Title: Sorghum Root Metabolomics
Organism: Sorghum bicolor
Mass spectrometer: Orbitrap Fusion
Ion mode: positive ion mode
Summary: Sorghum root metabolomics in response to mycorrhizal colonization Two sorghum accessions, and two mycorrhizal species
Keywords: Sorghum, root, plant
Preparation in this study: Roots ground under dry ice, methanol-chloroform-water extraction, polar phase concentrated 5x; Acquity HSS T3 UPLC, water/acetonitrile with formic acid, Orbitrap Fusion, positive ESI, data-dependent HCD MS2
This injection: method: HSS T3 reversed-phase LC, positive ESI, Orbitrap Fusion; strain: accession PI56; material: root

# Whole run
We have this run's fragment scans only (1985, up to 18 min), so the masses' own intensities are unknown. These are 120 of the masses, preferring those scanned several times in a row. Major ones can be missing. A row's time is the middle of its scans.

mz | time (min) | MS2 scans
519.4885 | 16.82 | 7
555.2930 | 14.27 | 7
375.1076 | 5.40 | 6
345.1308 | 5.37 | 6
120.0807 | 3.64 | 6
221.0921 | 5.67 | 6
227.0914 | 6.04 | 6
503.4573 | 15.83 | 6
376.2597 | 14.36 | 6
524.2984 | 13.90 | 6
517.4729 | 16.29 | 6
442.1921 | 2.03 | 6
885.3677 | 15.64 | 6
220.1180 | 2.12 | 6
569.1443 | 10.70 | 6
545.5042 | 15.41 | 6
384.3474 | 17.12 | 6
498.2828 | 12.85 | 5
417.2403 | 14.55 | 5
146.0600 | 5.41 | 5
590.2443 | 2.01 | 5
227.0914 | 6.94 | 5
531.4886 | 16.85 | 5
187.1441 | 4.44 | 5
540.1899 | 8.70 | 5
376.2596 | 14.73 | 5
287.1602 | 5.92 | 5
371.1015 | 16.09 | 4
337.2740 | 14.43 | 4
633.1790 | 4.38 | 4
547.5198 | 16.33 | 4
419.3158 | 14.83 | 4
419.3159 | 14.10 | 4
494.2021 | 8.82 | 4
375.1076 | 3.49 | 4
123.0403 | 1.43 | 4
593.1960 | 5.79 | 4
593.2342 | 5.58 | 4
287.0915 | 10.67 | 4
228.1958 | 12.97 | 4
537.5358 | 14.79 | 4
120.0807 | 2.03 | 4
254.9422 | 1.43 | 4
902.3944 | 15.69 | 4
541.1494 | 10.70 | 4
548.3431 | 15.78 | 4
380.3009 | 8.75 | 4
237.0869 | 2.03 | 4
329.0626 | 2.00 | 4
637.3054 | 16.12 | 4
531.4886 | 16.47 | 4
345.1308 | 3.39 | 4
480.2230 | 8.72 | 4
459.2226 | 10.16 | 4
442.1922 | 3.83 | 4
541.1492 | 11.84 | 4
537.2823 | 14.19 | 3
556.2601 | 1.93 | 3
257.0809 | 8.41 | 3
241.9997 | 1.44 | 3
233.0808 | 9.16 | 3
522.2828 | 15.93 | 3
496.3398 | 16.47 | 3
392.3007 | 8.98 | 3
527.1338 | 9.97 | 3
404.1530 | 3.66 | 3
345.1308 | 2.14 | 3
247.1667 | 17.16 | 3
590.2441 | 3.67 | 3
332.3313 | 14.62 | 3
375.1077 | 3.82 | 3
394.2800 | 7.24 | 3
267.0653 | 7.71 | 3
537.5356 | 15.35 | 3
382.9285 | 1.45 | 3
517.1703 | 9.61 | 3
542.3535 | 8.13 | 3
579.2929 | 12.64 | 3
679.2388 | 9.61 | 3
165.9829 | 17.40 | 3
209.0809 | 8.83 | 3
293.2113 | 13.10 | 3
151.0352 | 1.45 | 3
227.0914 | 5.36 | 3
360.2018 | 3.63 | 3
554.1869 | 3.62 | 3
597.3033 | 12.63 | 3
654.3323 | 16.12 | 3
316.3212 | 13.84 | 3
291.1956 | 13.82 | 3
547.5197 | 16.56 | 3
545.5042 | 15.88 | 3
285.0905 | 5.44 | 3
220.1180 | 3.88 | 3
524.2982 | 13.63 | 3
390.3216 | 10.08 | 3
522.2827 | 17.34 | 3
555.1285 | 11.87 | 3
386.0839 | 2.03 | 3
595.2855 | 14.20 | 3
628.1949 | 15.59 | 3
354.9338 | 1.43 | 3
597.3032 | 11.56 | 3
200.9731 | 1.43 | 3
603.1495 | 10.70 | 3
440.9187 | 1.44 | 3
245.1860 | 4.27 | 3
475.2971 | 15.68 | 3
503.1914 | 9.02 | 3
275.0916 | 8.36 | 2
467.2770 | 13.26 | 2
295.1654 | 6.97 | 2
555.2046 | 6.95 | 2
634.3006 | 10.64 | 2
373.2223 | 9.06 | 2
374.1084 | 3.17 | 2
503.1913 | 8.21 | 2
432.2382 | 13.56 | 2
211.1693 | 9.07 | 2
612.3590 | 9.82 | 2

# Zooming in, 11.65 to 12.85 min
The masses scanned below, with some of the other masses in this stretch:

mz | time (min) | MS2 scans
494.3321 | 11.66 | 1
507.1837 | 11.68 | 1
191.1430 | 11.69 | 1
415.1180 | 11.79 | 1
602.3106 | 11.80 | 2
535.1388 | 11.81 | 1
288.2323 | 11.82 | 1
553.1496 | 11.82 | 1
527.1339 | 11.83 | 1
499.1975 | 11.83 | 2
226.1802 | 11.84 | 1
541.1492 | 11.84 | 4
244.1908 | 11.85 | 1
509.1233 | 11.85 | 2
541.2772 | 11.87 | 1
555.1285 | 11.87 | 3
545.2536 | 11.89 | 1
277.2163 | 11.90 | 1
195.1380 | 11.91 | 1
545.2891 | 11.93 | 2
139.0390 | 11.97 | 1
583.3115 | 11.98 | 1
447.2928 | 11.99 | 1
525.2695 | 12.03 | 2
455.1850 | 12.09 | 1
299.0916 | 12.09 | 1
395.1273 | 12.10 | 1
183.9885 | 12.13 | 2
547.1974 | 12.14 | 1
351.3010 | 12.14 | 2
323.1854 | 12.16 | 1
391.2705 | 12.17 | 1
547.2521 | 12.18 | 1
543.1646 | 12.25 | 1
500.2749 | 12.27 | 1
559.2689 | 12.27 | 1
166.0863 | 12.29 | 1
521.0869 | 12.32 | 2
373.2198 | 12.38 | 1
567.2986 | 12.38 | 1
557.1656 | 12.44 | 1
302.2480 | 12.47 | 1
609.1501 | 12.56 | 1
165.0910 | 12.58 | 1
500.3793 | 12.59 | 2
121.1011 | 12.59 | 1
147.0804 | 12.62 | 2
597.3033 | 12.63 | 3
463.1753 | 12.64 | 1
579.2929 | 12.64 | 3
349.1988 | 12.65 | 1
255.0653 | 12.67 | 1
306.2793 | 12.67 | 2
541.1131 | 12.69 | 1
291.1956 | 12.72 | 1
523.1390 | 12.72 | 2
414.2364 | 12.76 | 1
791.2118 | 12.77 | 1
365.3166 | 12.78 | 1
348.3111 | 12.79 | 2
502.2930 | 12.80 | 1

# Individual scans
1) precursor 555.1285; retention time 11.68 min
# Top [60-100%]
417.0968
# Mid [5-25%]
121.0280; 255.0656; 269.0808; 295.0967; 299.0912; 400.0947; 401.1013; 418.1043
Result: Tentatively COc1cc(O)c2c(c1)OC(c1ccc(O)c(-c3c(O)cc(O)c4c(=O)cc(-c5ccc(O)cc5)oc34)c1)CC2=O or a related isomer (C31H22O10, [M+H]+). (p = 0.58).
Peak formulas, by exact mass:
121.0280 C7H5O2+
269.0808 C16H13O4+
299.0912 C17H15O5+
401.1013 C24H17O6+ (loss of C7H6O4)
417.0968 C24H17O7+ (loss of C7H6O3)

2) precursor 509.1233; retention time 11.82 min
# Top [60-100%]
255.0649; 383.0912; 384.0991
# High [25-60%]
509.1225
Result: Best ion formula, uncertain: C30H21O8+. Another ion of the same compound would help confirm this. (p = 0.73).
Peak formulas, by exact mass:
255.0649 C15H11O4+
383.0912 C24H15O5+ (loss of C6H6O3)
384.0991 C24H16O5+•
509.1225 C30H21O8+ (precursor)

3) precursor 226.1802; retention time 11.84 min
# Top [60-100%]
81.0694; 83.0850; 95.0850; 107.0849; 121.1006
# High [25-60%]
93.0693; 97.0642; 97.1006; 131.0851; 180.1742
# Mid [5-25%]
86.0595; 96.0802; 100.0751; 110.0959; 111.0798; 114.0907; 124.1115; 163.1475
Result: Level 3: related to the [M+H-H2O]+ ion of Brassylic acid, O=C(O)CCCCCCCCCCCC(=O)O, with +HN -O (-0.9840 Da). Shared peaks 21, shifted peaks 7. That gives C13H24NO2+. Probably O replaced by NH (such as acid to amide); the site is not known. The formula is firmer than the structure.
Peak formulas, by exact mass:
81.0694 C6H9+ (loss of C7H15NO2)
83.0850 C6H11+ (loss of C7H13NO2)
93.0693 C7H9+ (loss of C6H15NO2)
95.0850 C7H11+ (loss of C6H13NO2)
96.0802 C6H10N+ (loss of C7H14O2)
97.0642 C6H9O+ (loss of C7H15NO)
97.1006 C7H13+ (loss of C6H11NO2)
100.0751 C5H10NO+ (loss of C8H14O)
107.0849 C8H11+ (loss of C5H13NO2)
110.0959 C7H12N+ (loss of C6H12O2)
111.0798 C7H11O+ (loss of C6H13NO)
114.0907 C6H12NO+ (loss of C7H12O)
121.1006 C9H13+ (loss of C4H11NO2)
124.1115 C8H14N+ (loss of C5H10O2)
131.0851 C10H11+
163.1475 C12H19+ (loss of CH5NO2)
180.1742 C12H22N+ (loss of CH2O2)

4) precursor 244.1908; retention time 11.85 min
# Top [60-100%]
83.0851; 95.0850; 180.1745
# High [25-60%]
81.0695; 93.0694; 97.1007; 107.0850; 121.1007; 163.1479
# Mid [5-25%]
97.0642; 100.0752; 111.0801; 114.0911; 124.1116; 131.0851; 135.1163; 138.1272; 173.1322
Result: The ion is C13H26NO3+. (p = 1.00). Class: Fatty Acyls.
Peak formulas, by exact mass:
81.0695 C6H9+ (loss of C7H17NO3)
83.0851 C6H11+ (loss of C7H15NO3)
93.0694 C7H9+
95.0850 C7H11+ (loss of C6H15NO3)
97.0642 C6H9O+ (loss of C7H17NO2)
97.1007 C7H13+ (loss of C6H13NO3)
100.0752 C5H10NO+ (loss of C8H16O2)
107.0850 C8H11+
111.0801 C7H11O+ (loss of C6H15NO2)
114.0911 C6H12NO+ (loss of C7H14O2)
121.1007 C9H13+
124.1116 C8H14N+ (loss of C5H12O3)
131.0851 C10H11+
135.1163 C10H15+
138.1272 C9H16N+ (loss of C4H10O3)
163.1479 C12H19+
173.1322 C13H17+
180.1745 C12H22N+ (loss of CH2O2 + H2O)

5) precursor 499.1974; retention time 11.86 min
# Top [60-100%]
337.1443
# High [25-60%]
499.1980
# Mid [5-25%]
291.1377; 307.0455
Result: Neutral losses: C6H10O5 to 337.1443. Formula candidates: C28H27N4O5+ 0.18.

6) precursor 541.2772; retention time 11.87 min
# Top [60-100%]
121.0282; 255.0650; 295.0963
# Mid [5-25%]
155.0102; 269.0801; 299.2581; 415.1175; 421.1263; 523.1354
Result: Formula candidates: C24H46O11P+ 0.85. Top candidate: [M+H]+ of C24H45O11P. If C24H46O11P+: fragment formulas: 299.2581 C18H35O3+, 295.0963 C18H15O4+, 269.0801 C16H13O4+, 255.0650 C15H11O4+, 155.0102 C3H8O5P+, 121.0282 C7H5O2+.

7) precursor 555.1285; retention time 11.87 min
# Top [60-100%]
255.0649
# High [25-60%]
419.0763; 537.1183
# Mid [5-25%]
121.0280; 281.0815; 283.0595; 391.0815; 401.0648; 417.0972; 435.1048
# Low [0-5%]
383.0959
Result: Best ion formula, uncertain: C31H23O10+. (p = 0.73).
Peak formulas, by exact mass:
121.0280 C7H5O2+
255.0649 C15H11O4+
283.0595 C16H11O5+
401.0648 C23H13O7+ (loss of C8H10O3)

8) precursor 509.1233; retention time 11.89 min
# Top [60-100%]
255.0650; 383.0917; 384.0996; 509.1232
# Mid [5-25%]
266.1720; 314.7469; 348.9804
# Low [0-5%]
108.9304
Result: Best ion formula, uncertain: C30H21O8+. Another ion of the same compound would help confirm this.

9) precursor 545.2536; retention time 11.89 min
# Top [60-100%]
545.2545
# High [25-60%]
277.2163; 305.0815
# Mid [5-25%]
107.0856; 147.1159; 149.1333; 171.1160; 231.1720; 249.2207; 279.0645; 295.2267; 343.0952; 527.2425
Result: Neutral losses: H2O to 527.2425. Small ions: 171.1160 C13H15+, 107.0856 C8H11+.

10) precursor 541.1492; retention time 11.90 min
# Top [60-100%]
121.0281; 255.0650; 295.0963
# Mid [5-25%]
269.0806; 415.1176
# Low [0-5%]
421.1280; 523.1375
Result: Formula only (level 4): C31H24O9, [M+H]+.
Peak formulas, by exact mass:
121.0281 C7H5O2+
255.0650 C15H11O4+
269.0806 C16H13O4+
295.0963 C18H15O4+
415.1176 C25H19O6+ (loss of C6H6O3)
421.1280 C24H21O7+ (loss of C7H4O2)
523.1375 C31H23O8+ (loss of H2O)

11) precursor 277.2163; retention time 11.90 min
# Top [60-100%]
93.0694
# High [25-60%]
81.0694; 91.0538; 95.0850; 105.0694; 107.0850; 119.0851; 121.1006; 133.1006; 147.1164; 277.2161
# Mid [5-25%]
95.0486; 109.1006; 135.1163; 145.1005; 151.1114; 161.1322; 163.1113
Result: The ion is C18H29O2+. (p = 1.00).
Peak formulas, by exact mass:
81.0694 C6H9+ (loss of C12H20O2)
91.0538 C7H7+ (loss of C11H22O2)
93.0694 C7H9+ (loss of C11H20O2)
95.0486 C6H7O+ (loss of C12H22O)
95.0850 C7H11+ (loss of C11H18O2)
105.0694 C8H9+ (loss of C10H20O2)
107.0850 C8H11+ (loss of C10H18O2)
109.1006 C8H13+ (loss of C10H16O2)
119.0851 C9H11+ (loss of C9H18O2)
121.1006 C9H13+ (loss of C9H16O2)
133.1006 C10H13+ (loss of C8H16O2)
135.1163 C10H15+ (loss of C8H14O2)
145.1005 C11H13+ (loss of C7H16O2)
147.1164 C11H15+ (loss of C7H14O2)
151.1114 C10H15O+ (loss of C8H14O)
161.1322 C12H17+ (loss of C6H12O2)
163.1113 C11H15O+ (loss of C7H14O)
277.2161 C18H29O2+ (precursor)

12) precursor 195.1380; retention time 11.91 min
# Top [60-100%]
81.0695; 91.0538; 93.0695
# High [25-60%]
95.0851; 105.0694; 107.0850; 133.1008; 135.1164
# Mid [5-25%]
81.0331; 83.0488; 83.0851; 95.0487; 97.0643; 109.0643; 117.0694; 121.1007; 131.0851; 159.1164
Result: The ion is C12H19O2+. (p = 1.00).
Peak formulas, by exact mass:
81.0331 C5H5O+ (loss of C7H14O)
81.0695 C6H9+ (loss of C6H10O2)
83.0488 C5H7O+ (loss of C7H12O)
83.0851 C6H11+ (loss of C6H8O2)
91.0538 C7H7+ (loss of C5H12O2)
93.0695 C7H9+ (loss of C5H10O2)
95.0487 C6H7O+ (loss of C6H12O)
95.0851 C7H11+ (loss of C5H8O2)
97.0643 C6H9O+ (loss of C6H10O)
105.0694 C8H9+ (loss of C4H10O2)
107.0850 C8H11+ (loss of C4H8O2)
109.0643 C7H9O+ (loss of C5H10O)
117.0694 C9H9+
121.1007 C9H13+ (loss of C3H6O2)
131.0851 C10H11+
133.1008 C10H13+ (loss of C2H6O2)
135.1164 C10H15+ (loss of C2H4O2)
159.1164 C12H15+ (loss of 2 H2O)

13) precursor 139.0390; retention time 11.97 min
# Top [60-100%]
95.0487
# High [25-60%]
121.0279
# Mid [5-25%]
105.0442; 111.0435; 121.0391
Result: Likely formula C7H6O3 ([M+H]+, ion C7H7O3+). (p = 1.00). Class: Benzene and substituted derivatives.
Peak formulas, by exact mass:
95.0487 C6H7O+ (loss of CO2)
111.0435 C6H7O2+ (loss of CO)
121.0279 C7H5O2+ (loss of H2O)
Ranked candidates for C7H6O3 [M+H]+:
4-Hydroxybenzoic acid, O=C(O)c1ccc(O)cc1, p=23%
3-hydroxybenzoic acid, O=C(O)c1cccc(O)c1, p=12%
Salicylic acid, O=C(O)c1ccccc1O, p=3%
other, p=62%

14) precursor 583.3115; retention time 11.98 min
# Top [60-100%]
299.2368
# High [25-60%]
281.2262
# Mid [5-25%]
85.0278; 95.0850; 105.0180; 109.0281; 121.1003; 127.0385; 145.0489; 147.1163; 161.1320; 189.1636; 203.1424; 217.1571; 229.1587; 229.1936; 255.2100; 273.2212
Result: The ion is C30H47O11+. (p = 0.99). Class: Steroids and steroid derivatives.
Peak formulas, by exact mass:
85.0278 C4H5O2+
95.0850 C7H11+
105.0180 C3H5O4+
109.0281 C6H5O2+
121.1003 C9H13+
127.0385 C6H7O3+
145.0489 C6H9O4+
147.1163 C11H15+
161.1320 C12H17+
189.1636 C14H21+
203.1424 C14H19O+
217.1571 C15H21O+
229.1587 C16H21O+
229.1936 C17H25+
255.2100 C19H27+
273.2212 C19H29O+
281.2262 C21H29+
299.2368 C21H31O+

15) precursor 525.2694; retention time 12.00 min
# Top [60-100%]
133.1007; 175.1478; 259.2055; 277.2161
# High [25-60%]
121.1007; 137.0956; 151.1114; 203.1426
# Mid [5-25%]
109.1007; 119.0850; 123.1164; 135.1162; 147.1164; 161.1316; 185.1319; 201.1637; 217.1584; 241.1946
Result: The ion is C27H41O10+. (p = 0.92).
Peak formulas, by exact mass:
109.1007 C8H13+
119.0850 C9H11+
121.1007 C9H13+
123.1164 C9H15+
133.1007 C10H13+
135.1162 C10H15+
137.0956 C9H13O+
147.1164 C11H15+
151.1114 C10H15O+
161.1316 C12H17+
175.1478 C13H19+
185.1319 C14H17+
201.1637 C15H21+
203.1426 C14H19O+
217.1584 C15H21O+
241.1946 C18H25+
259.2055 C18H27O+
277.2161 C18H29O2+

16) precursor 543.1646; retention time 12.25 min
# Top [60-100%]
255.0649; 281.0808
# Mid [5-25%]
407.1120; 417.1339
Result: Formula candidates: C26H32NaO9S+ 0.18.

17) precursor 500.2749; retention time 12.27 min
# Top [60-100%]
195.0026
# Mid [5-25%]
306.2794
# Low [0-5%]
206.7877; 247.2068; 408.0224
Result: Best ion formula, uncertain: C23H44NNaO7P+. (p = 0.68). Class: Glycerophospholipids.
Peak formulas, by exact mass:
195.0026 C3H9NaO6P+

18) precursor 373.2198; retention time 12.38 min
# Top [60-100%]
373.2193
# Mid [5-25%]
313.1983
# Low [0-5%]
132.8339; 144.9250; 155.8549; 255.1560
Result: Best ion formula, uncertain: C17H34NaO7+. (p = 0.67).
Peak formulas, by exact mass:
255.1560 C12H24NaO4+ (loss of C5H10O3)
313.1983 C15H30NaO5+ (loss of C2H4O2)
373.2193 C17H34NaO7+ (precursor)

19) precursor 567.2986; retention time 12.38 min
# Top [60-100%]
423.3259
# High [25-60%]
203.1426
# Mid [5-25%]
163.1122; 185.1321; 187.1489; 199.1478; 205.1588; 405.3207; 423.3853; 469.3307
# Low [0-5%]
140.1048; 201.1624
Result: Best ion formula, uncertain: C30H47O8S+.

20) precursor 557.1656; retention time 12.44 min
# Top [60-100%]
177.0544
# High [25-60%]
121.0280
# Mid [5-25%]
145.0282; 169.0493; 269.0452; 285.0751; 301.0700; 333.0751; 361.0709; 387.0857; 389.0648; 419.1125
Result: Likely formula C28H30O13 ([M+H-H2O]+, ion C28H29O12+). This scan alone may not settle the call. (p = 0.73).
Peak formulas, by exact mass:
121.0280 C7H5O2+
145.0282 C9H5O2+
169.0493 C8H9O4+
177.0544 C10H9O3+
285.0751 C16H13O5+
301.0700 C16H13O6+
333.0751 C20H13O5+
419.1125 C24H19O7+ (loss of C4H10O5)

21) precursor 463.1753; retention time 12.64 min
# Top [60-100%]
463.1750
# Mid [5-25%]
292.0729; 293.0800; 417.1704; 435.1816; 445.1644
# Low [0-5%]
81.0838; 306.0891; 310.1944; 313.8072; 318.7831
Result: Best ion formula, uncertain: C27H27O7+.

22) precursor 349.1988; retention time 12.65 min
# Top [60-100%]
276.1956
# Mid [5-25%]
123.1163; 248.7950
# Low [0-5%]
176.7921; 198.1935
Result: Best ion formula, uncertain: C18H30NaO5+. Another ion of the same compound would help confirm this.

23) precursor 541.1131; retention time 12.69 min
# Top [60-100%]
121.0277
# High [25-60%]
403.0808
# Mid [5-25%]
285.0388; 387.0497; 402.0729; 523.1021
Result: Likely formula C30H20O10 ([M+H]+, ion C30H21O10+). (p = 0.86).
Peak formulas, by exact mass:
121.0277 C7H5O2+
285.0388 C15H9O6+
403.0808 C23H15O7+ (loss of C7H6O3)
523.1021 C30H19O9+ (loss of H2O)

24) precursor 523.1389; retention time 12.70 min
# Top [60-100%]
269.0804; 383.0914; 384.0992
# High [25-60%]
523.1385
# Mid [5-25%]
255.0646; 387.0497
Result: Best ion formula, uncertain: C31H23O8+. (p = 0.62).
Peak formulas, by exact mass:
255.0646 C15H11O4+
269.0804 C16H13O4+
383.0914 C24H15O5+ (loss of C7H8O3)
384.0992 C24H16O5+•
523.1385 C31H23O8+ (precursor)

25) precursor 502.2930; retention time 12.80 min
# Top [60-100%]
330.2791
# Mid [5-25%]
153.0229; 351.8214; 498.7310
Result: Tentatively GP-NAE 20:4, CCCCCC=CCC=CCC=CCC=CCCCC(=O)NCCOP(=O)(O)OCC(O)CO or a related isomer (C25H44NO7P, [M+H]+). (p = 0.51).
Peak formulas, by exact mass:
330.2791 C22H36NO+ (loss of C3H9O6P)
Ranked candidates for C25H44NO7P [M+H]+:
GP-NAE 20:4, CCCCCC=CCC=CCC=CCC=CCCCC(=O)NCCOP(=O)(O)OCC(O)CO, p=38%
other, p=62%

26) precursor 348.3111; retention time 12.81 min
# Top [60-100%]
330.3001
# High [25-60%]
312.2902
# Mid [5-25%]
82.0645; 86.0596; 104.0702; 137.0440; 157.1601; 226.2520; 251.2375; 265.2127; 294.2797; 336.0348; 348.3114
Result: Likely formula C19H41NO4 ([M+H]+, ion C19H42NO4+). (p = 0.96).
Peak formulas, by exact mass:
82.0645 C5H8N+
86.0596 C4H8NO+
104.0702 C4H10NO2+
226.2520 C15H32N+ (loss of C4H10O4)
330.3001 C19H40NO3+ (loss of H2O)
348.3114 C19H42NO4+ (precursor)

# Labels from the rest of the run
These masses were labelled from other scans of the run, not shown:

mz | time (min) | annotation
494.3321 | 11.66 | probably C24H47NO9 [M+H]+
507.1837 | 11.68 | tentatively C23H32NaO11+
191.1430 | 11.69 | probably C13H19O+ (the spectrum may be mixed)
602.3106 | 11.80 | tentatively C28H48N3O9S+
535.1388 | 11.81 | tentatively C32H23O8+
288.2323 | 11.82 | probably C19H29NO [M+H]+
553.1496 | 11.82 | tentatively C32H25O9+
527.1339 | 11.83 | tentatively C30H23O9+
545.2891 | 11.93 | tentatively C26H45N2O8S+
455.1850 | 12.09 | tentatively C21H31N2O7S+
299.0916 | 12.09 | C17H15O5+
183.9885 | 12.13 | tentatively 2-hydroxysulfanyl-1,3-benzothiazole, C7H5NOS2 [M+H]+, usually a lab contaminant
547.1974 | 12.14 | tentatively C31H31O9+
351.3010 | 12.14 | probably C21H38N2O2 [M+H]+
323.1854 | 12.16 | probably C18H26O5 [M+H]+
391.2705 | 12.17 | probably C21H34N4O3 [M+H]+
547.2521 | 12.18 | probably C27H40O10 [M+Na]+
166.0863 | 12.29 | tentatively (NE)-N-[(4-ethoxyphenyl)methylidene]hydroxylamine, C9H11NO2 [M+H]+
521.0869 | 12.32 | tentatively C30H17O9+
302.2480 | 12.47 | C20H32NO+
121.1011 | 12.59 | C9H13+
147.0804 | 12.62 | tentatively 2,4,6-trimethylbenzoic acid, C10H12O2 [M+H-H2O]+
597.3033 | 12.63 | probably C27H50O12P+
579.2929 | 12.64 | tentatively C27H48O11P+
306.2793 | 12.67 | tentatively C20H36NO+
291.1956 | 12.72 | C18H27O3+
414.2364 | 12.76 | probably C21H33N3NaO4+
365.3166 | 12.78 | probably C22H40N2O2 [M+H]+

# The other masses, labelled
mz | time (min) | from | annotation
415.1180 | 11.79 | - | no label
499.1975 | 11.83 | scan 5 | no label
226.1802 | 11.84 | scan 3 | C13H24NO2+
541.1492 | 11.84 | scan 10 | probably C31H24O9 [M+H]+
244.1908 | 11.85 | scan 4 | C13H26NO3+
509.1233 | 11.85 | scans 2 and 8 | tentatively C30H21O8+
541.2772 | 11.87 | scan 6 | no label
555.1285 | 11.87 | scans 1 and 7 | tentatively COc1cc(O)c2c(c1)OC(c1ccc(O)c(-c3c(O)cc(O)c4c(=O)cc(-c5ccc(O)cc5)oc34)c1)CC2=O or an isomer, C31H22O10 [M+H]+
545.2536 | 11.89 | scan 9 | no label
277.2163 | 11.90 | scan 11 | C18H29O2+
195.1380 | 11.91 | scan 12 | C12H19O2+
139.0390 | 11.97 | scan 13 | probably C7H6O3 [M+H]+
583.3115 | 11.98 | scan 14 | C30H47O11+
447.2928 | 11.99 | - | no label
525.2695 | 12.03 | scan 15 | C27H41O10+
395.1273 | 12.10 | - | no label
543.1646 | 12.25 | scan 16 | no label
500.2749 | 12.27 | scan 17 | tentatively C23H44NNaO7P+
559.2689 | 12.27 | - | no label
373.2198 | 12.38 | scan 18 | tentatively C17H34NaO7+
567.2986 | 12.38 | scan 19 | tentatively C30H47O8S+
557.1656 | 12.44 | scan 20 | probably C28H30O13 [M+H-H2O]+
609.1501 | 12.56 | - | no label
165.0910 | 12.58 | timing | probably [M+H]+ of the molecule that gives 147.0804 (tentatively 2,4,6-trimethylbenzoic acid)
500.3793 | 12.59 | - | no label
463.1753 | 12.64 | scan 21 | tentatively C27H27O7+
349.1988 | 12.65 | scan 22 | tentatively C18H30NaO5+
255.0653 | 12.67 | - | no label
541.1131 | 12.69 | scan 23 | probably C30H20O10 [M+H]+
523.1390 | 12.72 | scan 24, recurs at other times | tentatively C31H23O8+ (perhaps background, or a peak's tail)
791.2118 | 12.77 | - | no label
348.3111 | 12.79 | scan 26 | probably C19H41NO4 [M+H]+
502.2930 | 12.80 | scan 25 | tentatively GP-NAE 20:4 or an isomer, C25H44NO7P [M+H]+

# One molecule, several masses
- At 12.62 min, 2 masses probably come from one molecule, tentatively 2,4,6-trimethylbenzoic acid (C10H12O2): 147.0804 [M+H-H2O]+ and 165.0910 [M+H]+.